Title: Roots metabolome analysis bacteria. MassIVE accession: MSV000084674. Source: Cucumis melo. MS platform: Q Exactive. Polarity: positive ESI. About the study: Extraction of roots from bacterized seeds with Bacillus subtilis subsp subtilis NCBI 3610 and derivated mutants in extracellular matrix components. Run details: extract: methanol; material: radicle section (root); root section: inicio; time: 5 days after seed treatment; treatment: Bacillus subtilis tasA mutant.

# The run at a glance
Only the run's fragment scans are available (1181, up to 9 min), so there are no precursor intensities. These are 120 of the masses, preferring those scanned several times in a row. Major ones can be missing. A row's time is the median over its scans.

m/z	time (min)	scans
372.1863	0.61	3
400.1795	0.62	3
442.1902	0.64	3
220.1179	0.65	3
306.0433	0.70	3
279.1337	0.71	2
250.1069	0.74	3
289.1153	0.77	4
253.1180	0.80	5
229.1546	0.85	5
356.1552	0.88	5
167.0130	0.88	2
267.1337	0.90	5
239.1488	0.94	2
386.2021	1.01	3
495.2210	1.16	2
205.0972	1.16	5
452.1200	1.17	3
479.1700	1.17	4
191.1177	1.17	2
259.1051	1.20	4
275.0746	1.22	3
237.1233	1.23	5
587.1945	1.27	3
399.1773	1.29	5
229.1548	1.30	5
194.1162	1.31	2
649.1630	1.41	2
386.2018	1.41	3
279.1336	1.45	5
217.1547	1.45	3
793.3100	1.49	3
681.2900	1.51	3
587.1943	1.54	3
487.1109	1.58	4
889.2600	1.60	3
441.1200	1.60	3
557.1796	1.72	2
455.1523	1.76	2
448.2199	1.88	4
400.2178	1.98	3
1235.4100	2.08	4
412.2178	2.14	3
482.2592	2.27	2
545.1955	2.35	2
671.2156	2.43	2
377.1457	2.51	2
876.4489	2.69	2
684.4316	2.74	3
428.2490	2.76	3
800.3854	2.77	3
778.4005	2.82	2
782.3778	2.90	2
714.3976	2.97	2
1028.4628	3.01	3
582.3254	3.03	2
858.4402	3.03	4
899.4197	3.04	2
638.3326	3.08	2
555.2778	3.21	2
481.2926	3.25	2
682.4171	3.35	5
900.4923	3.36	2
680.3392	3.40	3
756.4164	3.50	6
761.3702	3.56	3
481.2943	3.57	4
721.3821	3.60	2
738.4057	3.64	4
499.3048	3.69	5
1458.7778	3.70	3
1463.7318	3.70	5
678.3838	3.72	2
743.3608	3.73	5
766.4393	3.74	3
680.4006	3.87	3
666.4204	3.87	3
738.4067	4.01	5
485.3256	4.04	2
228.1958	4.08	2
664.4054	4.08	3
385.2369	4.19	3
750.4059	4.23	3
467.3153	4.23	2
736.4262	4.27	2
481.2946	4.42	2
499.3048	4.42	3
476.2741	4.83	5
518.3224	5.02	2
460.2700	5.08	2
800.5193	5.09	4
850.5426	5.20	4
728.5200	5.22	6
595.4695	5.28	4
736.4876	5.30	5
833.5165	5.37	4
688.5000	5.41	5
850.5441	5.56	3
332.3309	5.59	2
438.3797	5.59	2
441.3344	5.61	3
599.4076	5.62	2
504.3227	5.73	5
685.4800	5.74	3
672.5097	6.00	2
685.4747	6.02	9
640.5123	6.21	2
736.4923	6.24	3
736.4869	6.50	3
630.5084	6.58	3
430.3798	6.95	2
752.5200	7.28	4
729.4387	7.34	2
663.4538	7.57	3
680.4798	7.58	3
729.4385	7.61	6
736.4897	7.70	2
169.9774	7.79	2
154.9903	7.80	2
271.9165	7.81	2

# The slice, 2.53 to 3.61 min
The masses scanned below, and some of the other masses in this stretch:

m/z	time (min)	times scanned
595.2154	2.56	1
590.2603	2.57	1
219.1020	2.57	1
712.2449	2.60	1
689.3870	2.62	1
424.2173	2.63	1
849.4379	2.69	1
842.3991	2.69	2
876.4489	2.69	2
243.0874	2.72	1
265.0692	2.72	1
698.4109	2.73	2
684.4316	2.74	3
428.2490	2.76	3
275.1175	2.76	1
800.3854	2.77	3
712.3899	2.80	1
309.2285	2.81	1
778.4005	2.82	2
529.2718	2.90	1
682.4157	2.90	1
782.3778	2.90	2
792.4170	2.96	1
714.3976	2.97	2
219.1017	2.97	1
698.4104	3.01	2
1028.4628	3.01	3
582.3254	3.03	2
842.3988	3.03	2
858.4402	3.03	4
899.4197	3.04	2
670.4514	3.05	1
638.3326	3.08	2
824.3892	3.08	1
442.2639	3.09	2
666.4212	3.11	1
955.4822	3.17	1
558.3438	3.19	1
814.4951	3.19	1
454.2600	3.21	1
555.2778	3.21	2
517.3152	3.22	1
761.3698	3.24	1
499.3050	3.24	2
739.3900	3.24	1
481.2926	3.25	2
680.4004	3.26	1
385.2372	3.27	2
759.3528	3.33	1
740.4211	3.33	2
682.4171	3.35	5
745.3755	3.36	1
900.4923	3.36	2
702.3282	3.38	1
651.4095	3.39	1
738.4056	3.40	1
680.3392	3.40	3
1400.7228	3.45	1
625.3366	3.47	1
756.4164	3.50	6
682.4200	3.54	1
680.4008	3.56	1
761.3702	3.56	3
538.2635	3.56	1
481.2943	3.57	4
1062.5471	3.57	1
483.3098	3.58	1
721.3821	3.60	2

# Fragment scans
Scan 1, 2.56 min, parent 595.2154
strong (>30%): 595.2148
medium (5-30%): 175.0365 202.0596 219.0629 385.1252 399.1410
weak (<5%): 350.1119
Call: Likely formula C30H36O11 ([M+Na]+, ion C30H36NaO11+). Estimated probability 0.98.
Structure candidates for C30H36O11 [M+Na]+, most likely first:
COc1cc(C(O)C(CO)Oc2ccc(C(O)C(CO)Oc3ccc(C=CCO)cc3OC)cc2OC)ccc1O (in silico), p=0.13
COc1cc(C(O)C(CO)Oc2c(OC)cc(C3Oc4c(O)cc(CCCO)cc4C3CO)cc2OC)ccc1O (in silico), p=0.06
COc1cc(C(O)C(CO)Oc2ccc(C3OC(c4ccc(O)c(OC)c4)C(CO)C3CO)cc2OC)ccc1O, p=0.03
COc1ccc(C(O)C(CO)Oc2c(OC)cc(C3Oc4c(O)cc(CCCO)cc4C3CO)cc2OC)cc1O, p=0.03
other, p=0.75
Fragment ions:
175.0365 C8H8NaO3+
202.0596 C10H11NaO3+•
219.0629 C10H12NaO4+
385.1252 C19H22NaO7+
399.1410 C20H24NaO7+
595.2148 C30H36NaO11+ precursor

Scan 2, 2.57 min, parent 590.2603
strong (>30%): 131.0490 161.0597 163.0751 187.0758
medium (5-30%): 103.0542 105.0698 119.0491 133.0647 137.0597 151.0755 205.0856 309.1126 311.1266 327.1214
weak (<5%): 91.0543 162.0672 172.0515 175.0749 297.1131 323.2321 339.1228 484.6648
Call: Comes out with scan 1, and together they fit one molecule, C30H36O11, as [M+Na]+ there and [M+NH4]+ here. The ion is then C30H40NO11+.
Structure candidates for C30H36O11 [M+NH4]+, most likely first:
COc1cc(C(O)C(CO)Oc2ccc(C(O)C(CO)Oc3ccc(C=CCO)cc3OC)cc2OC)ccc1O (in silico), p=0.12
other, p=0.88
Fragment ions:
91.0543 C7H7+
103.0542 C8H7+
105.0698 C8H9+
119.0491 C8H7O+
131.0490 C9H7O+
133.0647 C9H9O+
137.0597 C8H9O2+
151.0755 C9H11O2+
161.0597 C10H9O2+
163.0751 C10H11O2+
175.0749 C11H11O2+
187.0758 C12H11O2+
205.0856 C12H13O3+
297.1131 C18H17O4+
309.1126 C19H17O4+
311.1266 C19H19O4+
327.1214 C19H19O5+
339.1228 C20H19O5+

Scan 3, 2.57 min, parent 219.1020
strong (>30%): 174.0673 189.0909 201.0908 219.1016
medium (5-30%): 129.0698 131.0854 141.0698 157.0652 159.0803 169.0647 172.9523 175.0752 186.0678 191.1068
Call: Ion formula C13H15O3+; adduct and structure open. Estimated probability 1.00.
Fragment ions:
129.0698 C10H9+ (loss of C3H6O3)
131.0854 C10H11+ (loss of C3H4O3)
141.0698 C11H9+ (loss of C2H6O3)
157.0652 C11H9O+ (loss of C2H6O2)
159.0803 C11H11O+ (loss of C2H4O2)
169.0647 C12H9O+
174.0673 C11H10O2+•
175.0752 C11H11O2+ (loss of C2H4O)
186.0678 C12H10O2+•
189.0909 C12H13O2+ (loss of CH2O)
191.1068 C12H15O2+ (loss of CO)
201.0908 C13H13O2+ (loss of H2O)
219.1016 C13H15O3+ precursor

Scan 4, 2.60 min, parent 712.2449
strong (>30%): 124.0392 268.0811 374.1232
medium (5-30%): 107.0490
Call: The ion is best explained as C32H42NO17+.
Fragment ions:
107.0490 C7H7O+
268.0811 C12H14NO6+
374.1232 C19H20NO7+

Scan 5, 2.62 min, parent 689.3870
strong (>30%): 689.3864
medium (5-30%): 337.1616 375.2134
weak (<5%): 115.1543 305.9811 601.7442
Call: Ion formula C36H58NaO11+; adduct and structure open. Estimated probability 0.91.
Fragment ions:
337.1616 C16H26NaO6+
375.2134 C20H32NaO5+
689.3864 C36H58NaO11+ precursor

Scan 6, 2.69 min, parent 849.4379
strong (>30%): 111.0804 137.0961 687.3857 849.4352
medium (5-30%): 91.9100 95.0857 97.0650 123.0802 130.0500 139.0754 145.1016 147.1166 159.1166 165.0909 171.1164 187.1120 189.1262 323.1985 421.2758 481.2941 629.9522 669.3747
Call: Neutral losses: C6H10O5 to 687.3857. Low-mass fragments fit 171.1164 C13H15+, 159.1166 C12H15+, 147.1166 C11H15+, 145.1016 C11H13+, 137.0961 C9H13O+, 130.0500 C5H8NO3+, 123.0802 C8H11O+, 111.0804 C7H11O+, 97.0650 C6H9O+, 95.0857 C7H11+.

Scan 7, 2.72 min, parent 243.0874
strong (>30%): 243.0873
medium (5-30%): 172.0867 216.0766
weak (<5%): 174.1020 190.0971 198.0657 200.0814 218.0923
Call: C12H10N4O2, seen as [M+H]+. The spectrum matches lumichrome, c1(=O)[nH]c(=O)c2nc3cc(C)c(C)cc3nc2[nH]1 (MSI level 2).
Fragment ions:
172.0867 C10H10N3+ (loss of C2HNO2)
198.0657 C11H8N3O+ (loss of CH3NO)
200.0814 C11H10N3O+ (loss of HNCO)
216.0766 C11H10N3O2+ (loss of HCN)
243.0873 C12H11N4O2+ precursor

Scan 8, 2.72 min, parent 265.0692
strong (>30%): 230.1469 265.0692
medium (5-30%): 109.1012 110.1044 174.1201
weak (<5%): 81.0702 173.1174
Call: Comes out with scan 7, and the two masses fit one molecule, C12H10N4O2, as [M+H]+ there and [M+Na]+ here. That would make the ion C12H10N4NaO2+.

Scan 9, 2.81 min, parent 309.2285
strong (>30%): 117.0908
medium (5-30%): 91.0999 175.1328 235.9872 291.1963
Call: Ion formula probably C15H33O6+. Estimated probability 0.52.
Structure candidates for C15H32O6 [M+H]+, most likely first:
PPG (5), CC(O)COC(C)COC(C)COC(C)COC(C)CO, p=0.16
other, p=0.84
Fragment ions:
117.0908 C6H13O2+
175.1328 C9H19O3+

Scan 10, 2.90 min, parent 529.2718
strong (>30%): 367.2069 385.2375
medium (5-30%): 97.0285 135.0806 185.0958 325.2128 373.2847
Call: Candidate ion formulas, none certain: C29H41N2O5S+, score 0.10. Low-mass fragments fit 135.0806 C9H11O+, 97.0285 C5H5O2+.

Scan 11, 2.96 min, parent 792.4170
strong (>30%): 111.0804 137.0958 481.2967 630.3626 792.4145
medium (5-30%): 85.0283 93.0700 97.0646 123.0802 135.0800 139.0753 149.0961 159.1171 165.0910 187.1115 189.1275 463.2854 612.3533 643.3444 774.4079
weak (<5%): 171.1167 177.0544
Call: Neutral losses: C6H10O5 to 630.3626, C6H12O6 to 612.3533. Low-mass fragments fit 171.1167 C13H15+, 159.1171 C12H15+, 149.0961 C10H13O+, 137.0958 C9H13O+, 123.0802 C8H11O+, 111.0804 C7H11O+, 97.0646 C6H9O+, 93.0700 C7H9+, 85.0283 C4H5O2+.

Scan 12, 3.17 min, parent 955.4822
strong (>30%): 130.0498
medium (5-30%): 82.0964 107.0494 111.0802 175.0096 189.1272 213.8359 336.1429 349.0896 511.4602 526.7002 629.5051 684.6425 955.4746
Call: Low-mass fragments fit 130.0498 C5H8NO3+, 111.0802 C7H11O+, 107.0494 C7H7O+.

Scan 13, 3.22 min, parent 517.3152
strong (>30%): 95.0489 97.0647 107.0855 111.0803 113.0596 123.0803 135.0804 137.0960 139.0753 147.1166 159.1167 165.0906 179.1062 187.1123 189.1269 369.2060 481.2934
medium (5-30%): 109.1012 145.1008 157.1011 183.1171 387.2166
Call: Likely formula C30H44O7 ([M+H]+, ion C30H45O7+). Estimated probability 0.76. Likely class: Steroids and steroid derivatives.
Structure candidates for C30H44O7 [M+H]+, most likely first:
Cucurbitacin D, CC(C)(O)C=CC(=O)C(C)(O)C1C(O)CC2(C)C3CC=C4C(CC(O)C(=O)C4(C)C)C3(C)C(=O)CC12C, p=0.28
other, p=0.72
Fragment ions:
95.0489 C6H7O+
97.0647 C6H9O+
107.0855 C8H11+
109.1012 C8H13+
111.0803 C7H11O+
113.0596 C6H9O2+
123.0803 C8H11O+
135.0804 C9H11O+
137.0960 C9H13O+
139.0753 C8H11O2+
145.1008 C11H13+
147.1166 C11H15+
157.1011 C12H13+
159.1167 C12H15+
165.0906 C10H13O2+
179.1062 C11H15O2+
183.1171 C14H15+
187.1123 C13H15O+
189.1269 C13H17O+
369.2060 C23H29O4+
387.2166 C23H31O5+
481.2934 C30H41O5+ (loss of 2 H2O)

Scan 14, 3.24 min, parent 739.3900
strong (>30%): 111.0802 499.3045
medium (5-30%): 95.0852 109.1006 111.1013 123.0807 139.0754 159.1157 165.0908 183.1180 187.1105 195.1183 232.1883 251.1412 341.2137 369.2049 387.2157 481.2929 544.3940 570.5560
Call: Likely formula C38H58O14 ([M+H]+, ion C38H59O14+). Estimated probability 0.75. Likely class: Steroids and steroid derivatives.
Structure candidates for C38H58O14 [M+H]+, most likely first:
CC(=O)OC(C)(C)C=CC(=O)C(C)(O)C1C(O)CC2(C)C3C(O)C=C4C(CC(OC5OC(CO)C(O)C(O)C5O)C(O)C4(C)C)C3(C)C(=O)CC12C (in silico), p=0.15
other, p=0.85
Fragment ions:
95.0852 C7H11+
109.1006 C8H13+
111.0802 C7H11O+
123.0807 C8H11O+
139.0754 C8H11O2+
159.1157 C12H15+
165.0908 C10H13O2+
369.2049 C23H29O4+
387.2157 C23H31O5+
481.2929 C30H41O5+
499.3045 C30H43O6+

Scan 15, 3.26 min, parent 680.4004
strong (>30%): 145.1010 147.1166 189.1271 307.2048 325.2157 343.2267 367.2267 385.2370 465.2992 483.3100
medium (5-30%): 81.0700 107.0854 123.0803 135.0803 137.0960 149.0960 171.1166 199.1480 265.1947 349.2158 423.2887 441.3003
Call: Likely formula C36H54O11 ([M+NH4]+, ion C36H58NO11+). Estimated probability 0.94. Likely class: Steroids and steroid derivatives.
Fragment ions:
81.0700 C6H9+
107.0854 C8H11+
123.0803 C8H11O+
135.0803 C9H11O+
137.0960 C9H13O+
145.1010 C11H13+
147.1166 C11H15+
149.0960 C10H13O+
171.1166 C13H15+
189.1271 C13H17O+
199.1480 C15H19+
265.1947 C20H25+
307.2048 C22H27O+
325.2157 C22H29O2+
343.2267 C22H31O3+
349.2158 C24H29O2+
367.2267 C24H31O3+
385.2370 C24H33O4+
423.2887 C28H39O3+
441.3003 C28H41O4+
483.3100 C30H43O5+

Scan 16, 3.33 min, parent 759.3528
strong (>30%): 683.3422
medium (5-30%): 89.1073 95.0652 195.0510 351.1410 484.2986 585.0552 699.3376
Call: Likely formula C38H56O14 ([M+Na]+, ion C38H56NaO14+). Estimated probability 0.97.
Structure candidates for C38H56O14 [M+Na]+, most likely first:
CC(=O)OC(C)(C)C=CC(=O)C(C)(O)C1C(O)CC2(C)C3CC=C4C(CC(OC5OC(CO)C(O)C(O)C5O)C(=O)C4(C)C)C3(CO)C(=O)CC12C, p=0.06
CC(C)(C=CC(=O)C(C)(O)C1C(O)CC2(C)C3CC=C4C(CC(OC5OC(CO)C(O)C(O)C5O)C(=O)C4(C)C)C3(C)C(=O)CC12C)OC(=O)CO (in silico), p=0.04
other, p=0.90
Fragment ions:
351.1410 C16H24NaO7+

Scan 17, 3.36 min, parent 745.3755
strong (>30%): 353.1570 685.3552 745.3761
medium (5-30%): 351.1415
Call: Tentatively CC(=O)OC(C)(C)C=CC(=O)C(C)(O)C1C(O)CC2(C)C3CC=C4C(CC(OC5OC(CO)C(O)C(O)C5O)C(O)C4(C)C)C3(C)C(=O)CC12C or a related isomer (C38H58O13, [M+Na]+). Estimated probability 0.51.
Structure candidates for C38H58O13 [M+Na]+, most likely first:
CC(=O)OC(C)(C)C=CC(=O)C(C)(O)C1C(O)CC2(C)C3CC=C4C(CC(OC5OC(CO)C(O)C(O)C5O)C(O)C4(C)C)C3(C)C(=O)CC12C, p=0.37
CC(=O)OC(C)(C)C=CC(=O)C(C)(O)C1C(O)CC2(C)C3CC=C4C(CC(O)C(OC5OC(CO)C(O)C(O)C5O)C4(C)C)C3(C)C(=O)CC12C (in silico), p=0.04
other, p=0.59
Fragment ions:
351.1415 C16H24NaO7+
353.1570 C16H26NaO7+
685.3552 C36H54NaO11+ (loss of C2H4O2)
745.3761 C38H58NaO13+ precursor

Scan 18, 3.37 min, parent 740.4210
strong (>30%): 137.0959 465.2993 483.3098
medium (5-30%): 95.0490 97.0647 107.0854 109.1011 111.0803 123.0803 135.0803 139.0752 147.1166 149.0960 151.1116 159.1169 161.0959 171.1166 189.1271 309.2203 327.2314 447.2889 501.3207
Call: Comes out with scan 17, and the two masses fit one molecule, C38H58O13, as [M+Na]+ there and [M+NH4]+ here. The ion is then C38H62NO13+.
Structure candidates for C38H58O13 [M+NH4]+, most likely first:
CC(=O)OC(C)(C)C=CC(=O)C(C)(O)C1C(O)CC2(C)C3CC=C4C(CC(OC5OC(CO)C(O)C(O)C5O)C(O)C4(C)C)C3(C)C(=O)CC12C, p=0.20
other, p=0.80
Fragment ions:
95.0490 C6H7O+
97.0647 C6H9O+
107.0854 C8H11+
109.1011 C8H13+
111.0803 C7H11O+
123.0803 C8H11O+
135.0803 C9H11O+
137.0959 C9H13O+
139.0752 C8H11O2+
147.1166 C11H15+
149.0960 C10H13O+
151.1116 C10H15O+
159.1169 C12H15+
161.0959 C11H13O+
171.1166 C13H15+
189.1271 C13H17O+
309.2203 C22H29O+
327.2314 C22H31O2+
483.3098 C30H43O5+
501.3207 C30H45O6+

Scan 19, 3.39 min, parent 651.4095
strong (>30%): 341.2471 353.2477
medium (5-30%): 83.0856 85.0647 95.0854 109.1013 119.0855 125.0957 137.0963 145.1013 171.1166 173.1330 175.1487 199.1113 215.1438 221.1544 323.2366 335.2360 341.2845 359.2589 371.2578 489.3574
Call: Likely formula C36H58O10 ([M+H]+, ion C36H59O10+). Estimated probability 0.82.
Fragment ions:
83.0856 C6H11+
85.0647 C5H9O+
95.0854 C7H11+
109.1013 C8H13+
119.0855 C9H11+
125.0957 C8H13O+
137.0963 C9H13O+
145.1013 C11H13+
171.1166 C13H15+
173.1330 C13H17+
175.1487 C13H19+
199.1113 C14H15O+
215.1438 C15H19O+
221.1544 C14H21O2+
323.2366 C23H31O+
335.2360 C24H31O+
341.2471 C23H33O2+
341.2845 C24H37O+
353.2477 C24H33O2+
359.2589 C23H35O3+
371.2578 C24H35O3+
489.3574 C30H49O5+

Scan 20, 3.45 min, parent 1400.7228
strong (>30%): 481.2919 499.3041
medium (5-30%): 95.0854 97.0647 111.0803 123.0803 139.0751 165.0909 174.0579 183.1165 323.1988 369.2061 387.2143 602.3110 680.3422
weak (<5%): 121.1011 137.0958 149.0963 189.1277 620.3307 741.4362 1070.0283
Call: Low-mass fragments fit 123.0803 C8H11O+, 111.0803 C7H11O+, 97.0647 C6H9O+, 95.0854 C7H11+.

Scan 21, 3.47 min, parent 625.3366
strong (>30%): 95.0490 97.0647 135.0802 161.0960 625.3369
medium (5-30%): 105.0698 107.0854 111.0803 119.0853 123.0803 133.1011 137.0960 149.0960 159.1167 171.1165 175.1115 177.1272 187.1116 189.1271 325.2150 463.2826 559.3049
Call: Ion formula C36H49O9+; adduct and structure open. Estimated probability 0.91.
Fragment ions:
95.0490 C6H7O+
97.0647 C6H9O+
105.0698 C8H9+
107.0854 C8H11+
111.0803 C7H11O+
119.0853 C9H11+
123.0803 C8H11O+
133.1011 C10H13+
135.0802 C9H11O+
137.0960 C9H13O+
149.0960 C10H13O+
159.1167 C12H15+
161.0960 C11H13O+
171.1165 C13H15+
175.1115 C12H15O+
177.1272 C12H17O+
187.1116 C13H15O+
189.1271 C13H17O+
325.2150 C22H29O2+
463.2826 C30H39O4+
559.3049 C35H43O6+
625.3369 C36H49O9+ precursor

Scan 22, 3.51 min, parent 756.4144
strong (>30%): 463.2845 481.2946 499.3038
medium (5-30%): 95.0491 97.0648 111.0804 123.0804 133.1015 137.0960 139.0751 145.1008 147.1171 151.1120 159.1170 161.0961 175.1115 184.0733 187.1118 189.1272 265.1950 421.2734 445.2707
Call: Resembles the [M+NH4]+ spectrum of Cucurbitacin B 2-O-beta-D-glucoside (CC(=O)OC(C)(C)C=CC(=O)C(C)(O)C1C(O)CC2(C)C3CC=C4C(CC(OC5OC(CO)C(O)C(O)C5O)C(=O)C4(C)C)C3(C)C(=O)CC12C, m/z 738.4059); the precursor differs by +H2O. 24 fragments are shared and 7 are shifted. That gives C38H62NO14+. Treat the relationship as a lead only.
Fragment ions:
95.0491 C6H7O+
97.0648 C6H9O+
111.0804 C7H11O+
123.0804 C8H11O+
133.1015 C10H13+
137.0960 C9H13O+
139.0751 C8H11O2+
145.1008 C11H13+
147.1171 C11H15+
151.1120 C10H15O+
159.1170 C12H15+
161.0961 C11H13O+
175.1115 C12H15O+
187.1118 C13H15O+
189.1272 C13H17O+
499.3038 C30H43O6+

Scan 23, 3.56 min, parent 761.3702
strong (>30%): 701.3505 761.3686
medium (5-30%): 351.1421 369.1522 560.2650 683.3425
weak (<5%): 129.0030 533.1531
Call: Likely formula C38H58O14 ([M+Na]+, ion C38H58NaO14+). Estimated probability 0.98. Likely class: Steroids and steroid derivatives.
Structure candidates for C38H58O14 [M+Na]+, most likely first:
CC(=O)OC(C)(C)C=CC(=O)C(C)(O)C1C(O)CC2(C)C3C(O)C=C4C(CC(OC5OC(CO)C(O)C(O)C5O)C(O)C4(C)C)C3(C)C(=O)CC12C (in silico), p=0.10
other, p=0.90
Fragment ions:
369.1522 C16H26NaO8+
701.3505 C36H54NaO12+ (loss of C2H4O2)
761.3686 C38H58NaO14+ precursor

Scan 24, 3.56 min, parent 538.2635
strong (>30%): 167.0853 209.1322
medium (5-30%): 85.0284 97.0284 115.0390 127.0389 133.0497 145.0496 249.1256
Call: Likely formula C27H36O10 ([M+NH4]+, ion C27H40NO10+). Estimated probability 0.91.
Fragment ions:
85.0284 C4H5O2+
97.0284 C5H5O2+
115.0390 C5H7O3+
127.0389 C6H7O3+
133.0497 C5H9O4+
145.0496 C6H9O4+
167.0853 C13H11+
209.1322 C16H17+

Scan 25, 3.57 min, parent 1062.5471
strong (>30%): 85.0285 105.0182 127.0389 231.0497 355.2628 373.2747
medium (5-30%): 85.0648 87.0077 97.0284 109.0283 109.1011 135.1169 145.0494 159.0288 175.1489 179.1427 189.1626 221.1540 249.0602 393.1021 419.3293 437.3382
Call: Likely formula C51H80O22 ([M+NH4]+, ion C51H84NO22+). Estimated probability 0.98. Likely class: Prenol lipids.
Fragment ions:
85.0285 C4H5O2+
85.0648 C5H9O+
87.0077 C3H3O3+
97.0284 C5H5O2+
105.0182 C3H5O4+
109.0283 C6H5O2+
109.1011 C8H13+
127.0389 C6H7O3+
135.1169 C10H15+
145.0494 C6H9O4+
159.0288 C6H7O5+
175.1489 C13H19+
179.1427 C12H19O+
189.1626 C14H21+
221.1540 C14H21O2+
231.0497 C9H11O7+
249.0602 C9H13O8+
355.2628 C24H35O2+
373.2747 C24H37O3+
393.1021 C15H21O12+
419.3293 C30H43O+

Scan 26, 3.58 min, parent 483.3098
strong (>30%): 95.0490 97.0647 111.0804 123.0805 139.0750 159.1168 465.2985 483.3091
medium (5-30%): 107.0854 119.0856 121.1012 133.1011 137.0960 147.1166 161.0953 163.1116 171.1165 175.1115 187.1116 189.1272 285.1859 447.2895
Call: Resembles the [M+H-H2O]+ spectrum of Cucurbitacin D (CC(C)(O)C=CC(=O)C(C)(O)C1C(O)CC2(C)C3CC=C4C(CC(O)C(=O)C4(C)C)C3(C)C(=O)CC12C, m/z 499.3054); the precursor differs by -O. 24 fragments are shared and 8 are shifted. That gives C30H43O5+. The formula is firmer than the structure.
Fragment ions:
95.0490 C6H7O+
97.0647 C6H9O+
107.0854 C8H11+
111.0804 C7H11O+
119.0856 C9H11+
121.1012 C9H13+
123.0805 C8H11O+
133.1011 C10H13+
137.0960 C9H13O+
139.0750 C8H11O2+
147.1166 C11H15+
159.1168 C12H15+
161.0953 C11H13O+
171.1165 C13H15+
175.1115 C12H15O+
187.1116 C13H15O+
189.1272 C13H17O+
447.2895 C30H39O3+ (loss of 2 H2O)
465.2985 C30H41O4+ (loss of H2O)
483.3091 C30H43O5+ precursor

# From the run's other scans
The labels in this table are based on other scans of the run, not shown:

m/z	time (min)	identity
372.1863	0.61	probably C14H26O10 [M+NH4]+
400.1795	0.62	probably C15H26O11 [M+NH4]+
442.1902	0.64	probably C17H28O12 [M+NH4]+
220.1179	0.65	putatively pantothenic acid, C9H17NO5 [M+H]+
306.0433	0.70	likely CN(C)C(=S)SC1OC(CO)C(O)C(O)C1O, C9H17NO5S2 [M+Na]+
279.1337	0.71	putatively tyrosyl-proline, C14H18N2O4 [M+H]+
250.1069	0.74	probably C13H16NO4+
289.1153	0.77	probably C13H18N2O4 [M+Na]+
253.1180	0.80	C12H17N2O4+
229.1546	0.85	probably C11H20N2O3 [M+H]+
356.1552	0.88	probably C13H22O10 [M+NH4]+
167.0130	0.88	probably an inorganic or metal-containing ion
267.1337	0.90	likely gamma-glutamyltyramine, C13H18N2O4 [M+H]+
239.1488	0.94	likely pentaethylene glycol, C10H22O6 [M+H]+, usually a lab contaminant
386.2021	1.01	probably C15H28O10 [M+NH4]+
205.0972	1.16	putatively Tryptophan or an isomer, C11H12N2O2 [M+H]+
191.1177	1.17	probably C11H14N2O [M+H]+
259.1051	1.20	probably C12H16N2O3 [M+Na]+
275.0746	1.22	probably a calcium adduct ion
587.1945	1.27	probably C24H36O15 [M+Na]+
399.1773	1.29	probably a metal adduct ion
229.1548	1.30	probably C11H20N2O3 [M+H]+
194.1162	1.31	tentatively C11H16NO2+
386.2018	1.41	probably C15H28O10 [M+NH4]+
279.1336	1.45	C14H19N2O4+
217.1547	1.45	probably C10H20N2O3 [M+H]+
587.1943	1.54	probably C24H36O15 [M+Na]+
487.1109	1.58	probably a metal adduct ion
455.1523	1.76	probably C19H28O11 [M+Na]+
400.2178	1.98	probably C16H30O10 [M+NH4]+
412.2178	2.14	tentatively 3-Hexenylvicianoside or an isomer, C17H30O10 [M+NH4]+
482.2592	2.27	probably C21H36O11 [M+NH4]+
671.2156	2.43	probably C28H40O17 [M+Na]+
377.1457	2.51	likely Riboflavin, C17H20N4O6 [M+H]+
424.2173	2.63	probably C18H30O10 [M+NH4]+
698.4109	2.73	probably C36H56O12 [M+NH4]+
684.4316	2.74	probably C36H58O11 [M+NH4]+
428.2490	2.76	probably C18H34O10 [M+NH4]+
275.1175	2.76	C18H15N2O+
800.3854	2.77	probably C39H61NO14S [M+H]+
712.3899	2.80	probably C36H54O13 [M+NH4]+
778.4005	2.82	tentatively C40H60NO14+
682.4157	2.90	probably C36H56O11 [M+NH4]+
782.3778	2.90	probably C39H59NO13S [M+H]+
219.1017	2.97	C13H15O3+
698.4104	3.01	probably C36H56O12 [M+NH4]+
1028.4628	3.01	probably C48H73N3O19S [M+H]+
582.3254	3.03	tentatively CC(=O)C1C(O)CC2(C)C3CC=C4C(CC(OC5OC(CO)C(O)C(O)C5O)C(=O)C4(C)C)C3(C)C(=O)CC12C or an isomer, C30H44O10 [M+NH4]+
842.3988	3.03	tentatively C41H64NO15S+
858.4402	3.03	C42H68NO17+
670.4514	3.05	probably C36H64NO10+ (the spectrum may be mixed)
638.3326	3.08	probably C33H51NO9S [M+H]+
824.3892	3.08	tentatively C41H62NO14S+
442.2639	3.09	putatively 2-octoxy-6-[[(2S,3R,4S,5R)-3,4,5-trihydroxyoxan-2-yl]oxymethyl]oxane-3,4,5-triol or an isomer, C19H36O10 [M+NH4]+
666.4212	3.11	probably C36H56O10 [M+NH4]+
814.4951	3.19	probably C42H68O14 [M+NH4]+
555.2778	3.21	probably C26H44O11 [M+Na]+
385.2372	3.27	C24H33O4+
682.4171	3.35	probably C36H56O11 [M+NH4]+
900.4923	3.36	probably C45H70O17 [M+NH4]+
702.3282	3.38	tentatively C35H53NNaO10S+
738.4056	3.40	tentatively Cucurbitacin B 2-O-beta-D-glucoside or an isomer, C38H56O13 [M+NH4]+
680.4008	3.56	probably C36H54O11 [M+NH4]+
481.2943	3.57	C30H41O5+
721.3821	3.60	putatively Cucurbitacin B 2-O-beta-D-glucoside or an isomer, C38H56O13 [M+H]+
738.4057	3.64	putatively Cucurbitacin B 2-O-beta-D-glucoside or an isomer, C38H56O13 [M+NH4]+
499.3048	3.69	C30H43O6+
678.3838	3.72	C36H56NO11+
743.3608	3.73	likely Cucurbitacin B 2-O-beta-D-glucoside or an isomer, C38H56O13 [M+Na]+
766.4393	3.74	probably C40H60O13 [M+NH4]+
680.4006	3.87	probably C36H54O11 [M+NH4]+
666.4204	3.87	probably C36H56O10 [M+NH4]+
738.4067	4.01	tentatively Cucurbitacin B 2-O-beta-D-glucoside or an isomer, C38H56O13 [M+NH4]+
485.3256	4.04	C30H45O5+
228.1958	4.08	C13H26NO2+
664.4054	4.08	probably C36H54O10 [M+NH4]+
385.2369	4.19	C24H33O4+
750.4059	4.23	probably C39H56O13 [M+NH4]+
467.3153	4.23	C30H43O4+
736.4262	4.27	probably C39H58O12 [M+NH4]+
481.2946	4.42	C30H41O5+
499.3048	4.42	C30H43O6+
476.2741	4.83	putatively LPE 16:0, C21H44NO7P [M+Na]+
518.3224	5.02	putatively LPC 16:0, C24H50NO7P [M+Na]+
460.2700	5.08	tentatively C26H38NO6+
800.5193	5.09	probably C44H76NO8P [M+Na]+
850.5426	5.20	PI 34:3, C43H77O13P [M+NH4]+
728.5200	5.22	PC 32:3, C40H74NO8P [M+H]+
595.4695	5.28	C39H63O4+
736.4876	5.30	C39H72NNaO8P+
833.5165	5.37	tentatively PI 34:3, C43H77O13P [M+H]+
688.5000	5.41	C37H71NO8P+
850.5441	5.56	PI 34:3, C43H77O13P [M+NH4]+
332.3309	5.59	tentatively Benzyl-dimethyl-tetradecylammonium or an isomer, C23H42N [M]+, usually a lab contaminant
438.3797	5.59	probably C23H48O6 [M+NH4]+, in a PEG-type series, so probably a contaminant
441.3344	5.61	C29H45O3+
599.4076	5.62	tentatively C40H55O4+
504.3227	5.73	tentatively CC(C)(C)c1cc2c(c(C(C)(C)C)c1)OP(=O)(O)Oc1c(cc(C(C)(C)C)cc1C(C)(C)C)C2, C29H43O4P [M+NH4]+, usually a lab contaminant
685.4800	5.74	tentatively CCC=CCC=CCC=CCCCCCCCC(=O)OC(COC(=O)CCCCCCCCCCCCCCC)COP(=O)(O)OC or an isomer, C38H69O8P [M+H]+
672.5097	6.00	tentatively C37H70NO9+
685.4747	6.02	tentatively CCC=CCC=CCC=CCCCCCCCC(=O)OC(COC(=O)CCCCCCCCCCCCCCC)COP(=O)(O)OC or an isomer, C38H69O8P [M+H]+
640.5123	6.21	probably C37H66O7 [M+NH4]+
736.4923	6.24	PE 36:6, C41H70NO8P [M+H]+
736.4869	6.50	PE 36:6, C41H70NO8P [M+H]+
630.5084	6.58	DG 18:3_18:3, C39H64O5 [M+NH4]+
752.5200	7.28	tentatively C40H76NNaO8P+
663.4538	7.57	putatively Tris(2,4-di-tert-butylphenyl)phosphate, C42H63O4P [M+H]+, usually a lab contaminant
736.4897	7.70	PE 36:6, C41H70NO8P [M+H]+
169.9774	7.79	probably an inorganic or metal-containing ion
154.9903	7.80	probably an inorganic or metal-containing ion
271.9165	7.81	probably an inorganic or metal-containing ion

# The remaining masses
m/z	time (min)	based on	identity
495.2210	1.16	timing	probably [2M+Na]+ of the molecule that gives 259.1051 (C12H16N2O3)
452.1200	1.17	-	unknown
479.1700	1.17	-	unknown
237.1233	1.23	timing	probably [M+H]+ of the molecule that gives 259.1051 (C12H16N2O3)
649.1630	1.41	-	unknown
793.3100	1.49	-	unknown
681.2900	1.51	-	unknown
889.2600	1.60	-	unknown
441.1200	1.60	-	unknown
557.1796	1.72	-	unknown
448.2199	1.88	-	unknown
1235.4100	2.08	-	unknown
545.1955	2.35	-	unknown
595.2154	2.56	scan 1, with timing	probably [M+Na]+ of the molecule that gives 590.2603 (C30H36O11)
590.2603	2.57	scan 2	probably C30H36O11 [M+NH4]+
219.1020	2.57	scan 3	C13H15O3+
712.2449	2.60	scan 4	C32H42NO17+
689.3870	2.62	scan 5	C36H58NaO11+
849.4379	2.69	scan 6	unknown
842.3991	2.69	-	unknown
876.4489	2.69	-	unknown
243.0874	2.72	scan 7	putatively lumichrome, C12H10N4O2 [M+H]+
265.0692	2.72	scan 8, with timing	probably [M+Na]+ of the molecule that gives 243.0874 (putatively lumichrome)
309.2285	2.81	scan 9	tentatively C15H33O6+
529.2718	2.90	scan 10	unknown
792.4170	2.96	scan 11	unknown
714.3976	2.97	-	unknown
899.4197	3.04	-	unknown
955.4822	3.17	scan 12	unknown
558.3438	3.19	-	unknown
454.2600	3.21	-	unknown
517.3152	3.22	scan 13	probably C30H44O7 [M+H]+
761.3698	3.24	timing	probably [M+Na]+ of the molecule that gives 739.3900 (C38H58O14)
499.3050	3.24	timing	probably [M+H-H2O]+ of the molecule that gives 517.3152 (C30H44O7)
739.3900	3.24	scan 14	probably C38H58O14 [M+H]+
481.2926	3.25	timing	probably [M+H-2H2O]+ of the molecule that gives 517.3152 (C30H44O7)
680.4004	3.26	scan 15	probably C36H54O11 [M+NH4]+
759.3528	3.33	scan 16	probably C38H56O14 [M+Na]+
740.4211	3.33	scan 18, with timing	probably [M+NH4]+ of the molecule that gives 745.3755 (C38H58O13)
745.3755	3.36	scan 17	tentatively CC(=O)OC(C)(C)C=CC(=O)C(C)(O)C1C(O)CC2(C)C3CC=C4C(CC(OC5OC(CO)C(O)C(O)C5O)C(O)C4(C)C)C3(C)C(=O)CC12C or an isomer, C38H58O13 [M+Na]+
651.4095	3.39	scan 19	probably C36H58O10 [M+H]+
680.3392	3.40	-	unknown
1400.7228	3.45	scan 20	unknown
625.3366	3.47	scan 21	C36H49O9+
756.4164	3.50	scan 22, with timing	probably [M+NH4]+ of the molecule that gives 761.3702 (C38H58O14)
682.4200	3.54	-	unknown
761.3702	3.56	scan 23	probably C38H58O14 [M+Na]+
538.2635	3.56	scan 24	probably C27H36O10 [M+NH4]+
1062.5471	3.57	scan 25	probably C51H80O22 [M+NH4]+
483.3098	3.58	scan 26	C30H43O5+
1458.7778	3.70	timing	probably [2M+NH4]+ of the molecule that gives 738.4057 (putatively Cucurbitacin B 2-O-beta-D-glucoside or an isomer)
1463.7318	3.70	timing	probably [2M+Na]+ of the molecule that gives 738.4057 (putatively Cucurbitacin B 2-O-beta-D-glucoside or an isomer)
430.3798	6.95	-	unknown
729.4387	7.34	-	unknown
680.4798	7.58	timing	probably [M+NH4]+ of the molecule that gives 663.4538 (putatively Tris(2,4-di-tert-butylphenyl)phosphate), usually a lab contaminant
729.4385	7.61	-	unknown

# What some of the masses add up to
- At 1.20 min, 3 masses probably come from one molecule, C12H16N2O3: 259.1051 [M+Na]+, 237.1233 [M+H]+ and 495.2210 [2M+Na]+.
- At 2.57 min, 2 masses probably come from one molecule, C30H36O11: 590.2603 [M+NH4]+ and 595.2154 [M+Na]+.
- At 2.72 min, 2 masses probably come from one molecule, putatively lumichrome (C12H10N4O2): 243.0874 [M+H]+ and 265.0692 [M+Na]+.
- At 3.22 min, 3 masses probably come from one molecule, C30H44O7: 517.3152 [M+H]+, 499.3050 [M+H-H2O]+ and 481.2926 [M+H-2H2O]+.
- At 3.24 min, 2 masses probably come from one molecule, C38H58O14: 739.3900 [M+H]+ and 761.3698 [M+Na]+.
- At 3.36 min, 2 masses probably come from one molecule, tentatively CC(=O)OC(C)(C)C=CC(=O)C(C)(O)C1C(O)CC2(C)C3CC=C4C(CC(OC5OC(CO)C(O)C(O)C5O)C(O)C4(C)C)C3(C)C(=O)CC12C or an isomer (C38H58O13): 745.3755 [M+Na]+ and 740.4211 [M+NH4]+.
- At 3.56 min, 2 masses probably come from one molecule, C38H58O14: 761.3702 [M+Na]+ and 756.4164 [M+NH4]+.
- At 3.64 min, 3 masses probably come from one molecule, putatively Cucurbitacin B 2-O-beta-D-glucoside or an isomer (C38H56O13): 738.4057 [M+NH4]+, 1463.7318 [2M+Na]+ and 1458.7778 [2M+NH4]+.
- At 7.57 min, 2 masses probably come from one molecule, putatively Tris(2,4-di-tert-butylphenyl)phosphate (C42H63O4P), usually a lab contaminant: 663.4538 [M+H]+ and 680.4798 [M+NH4]+.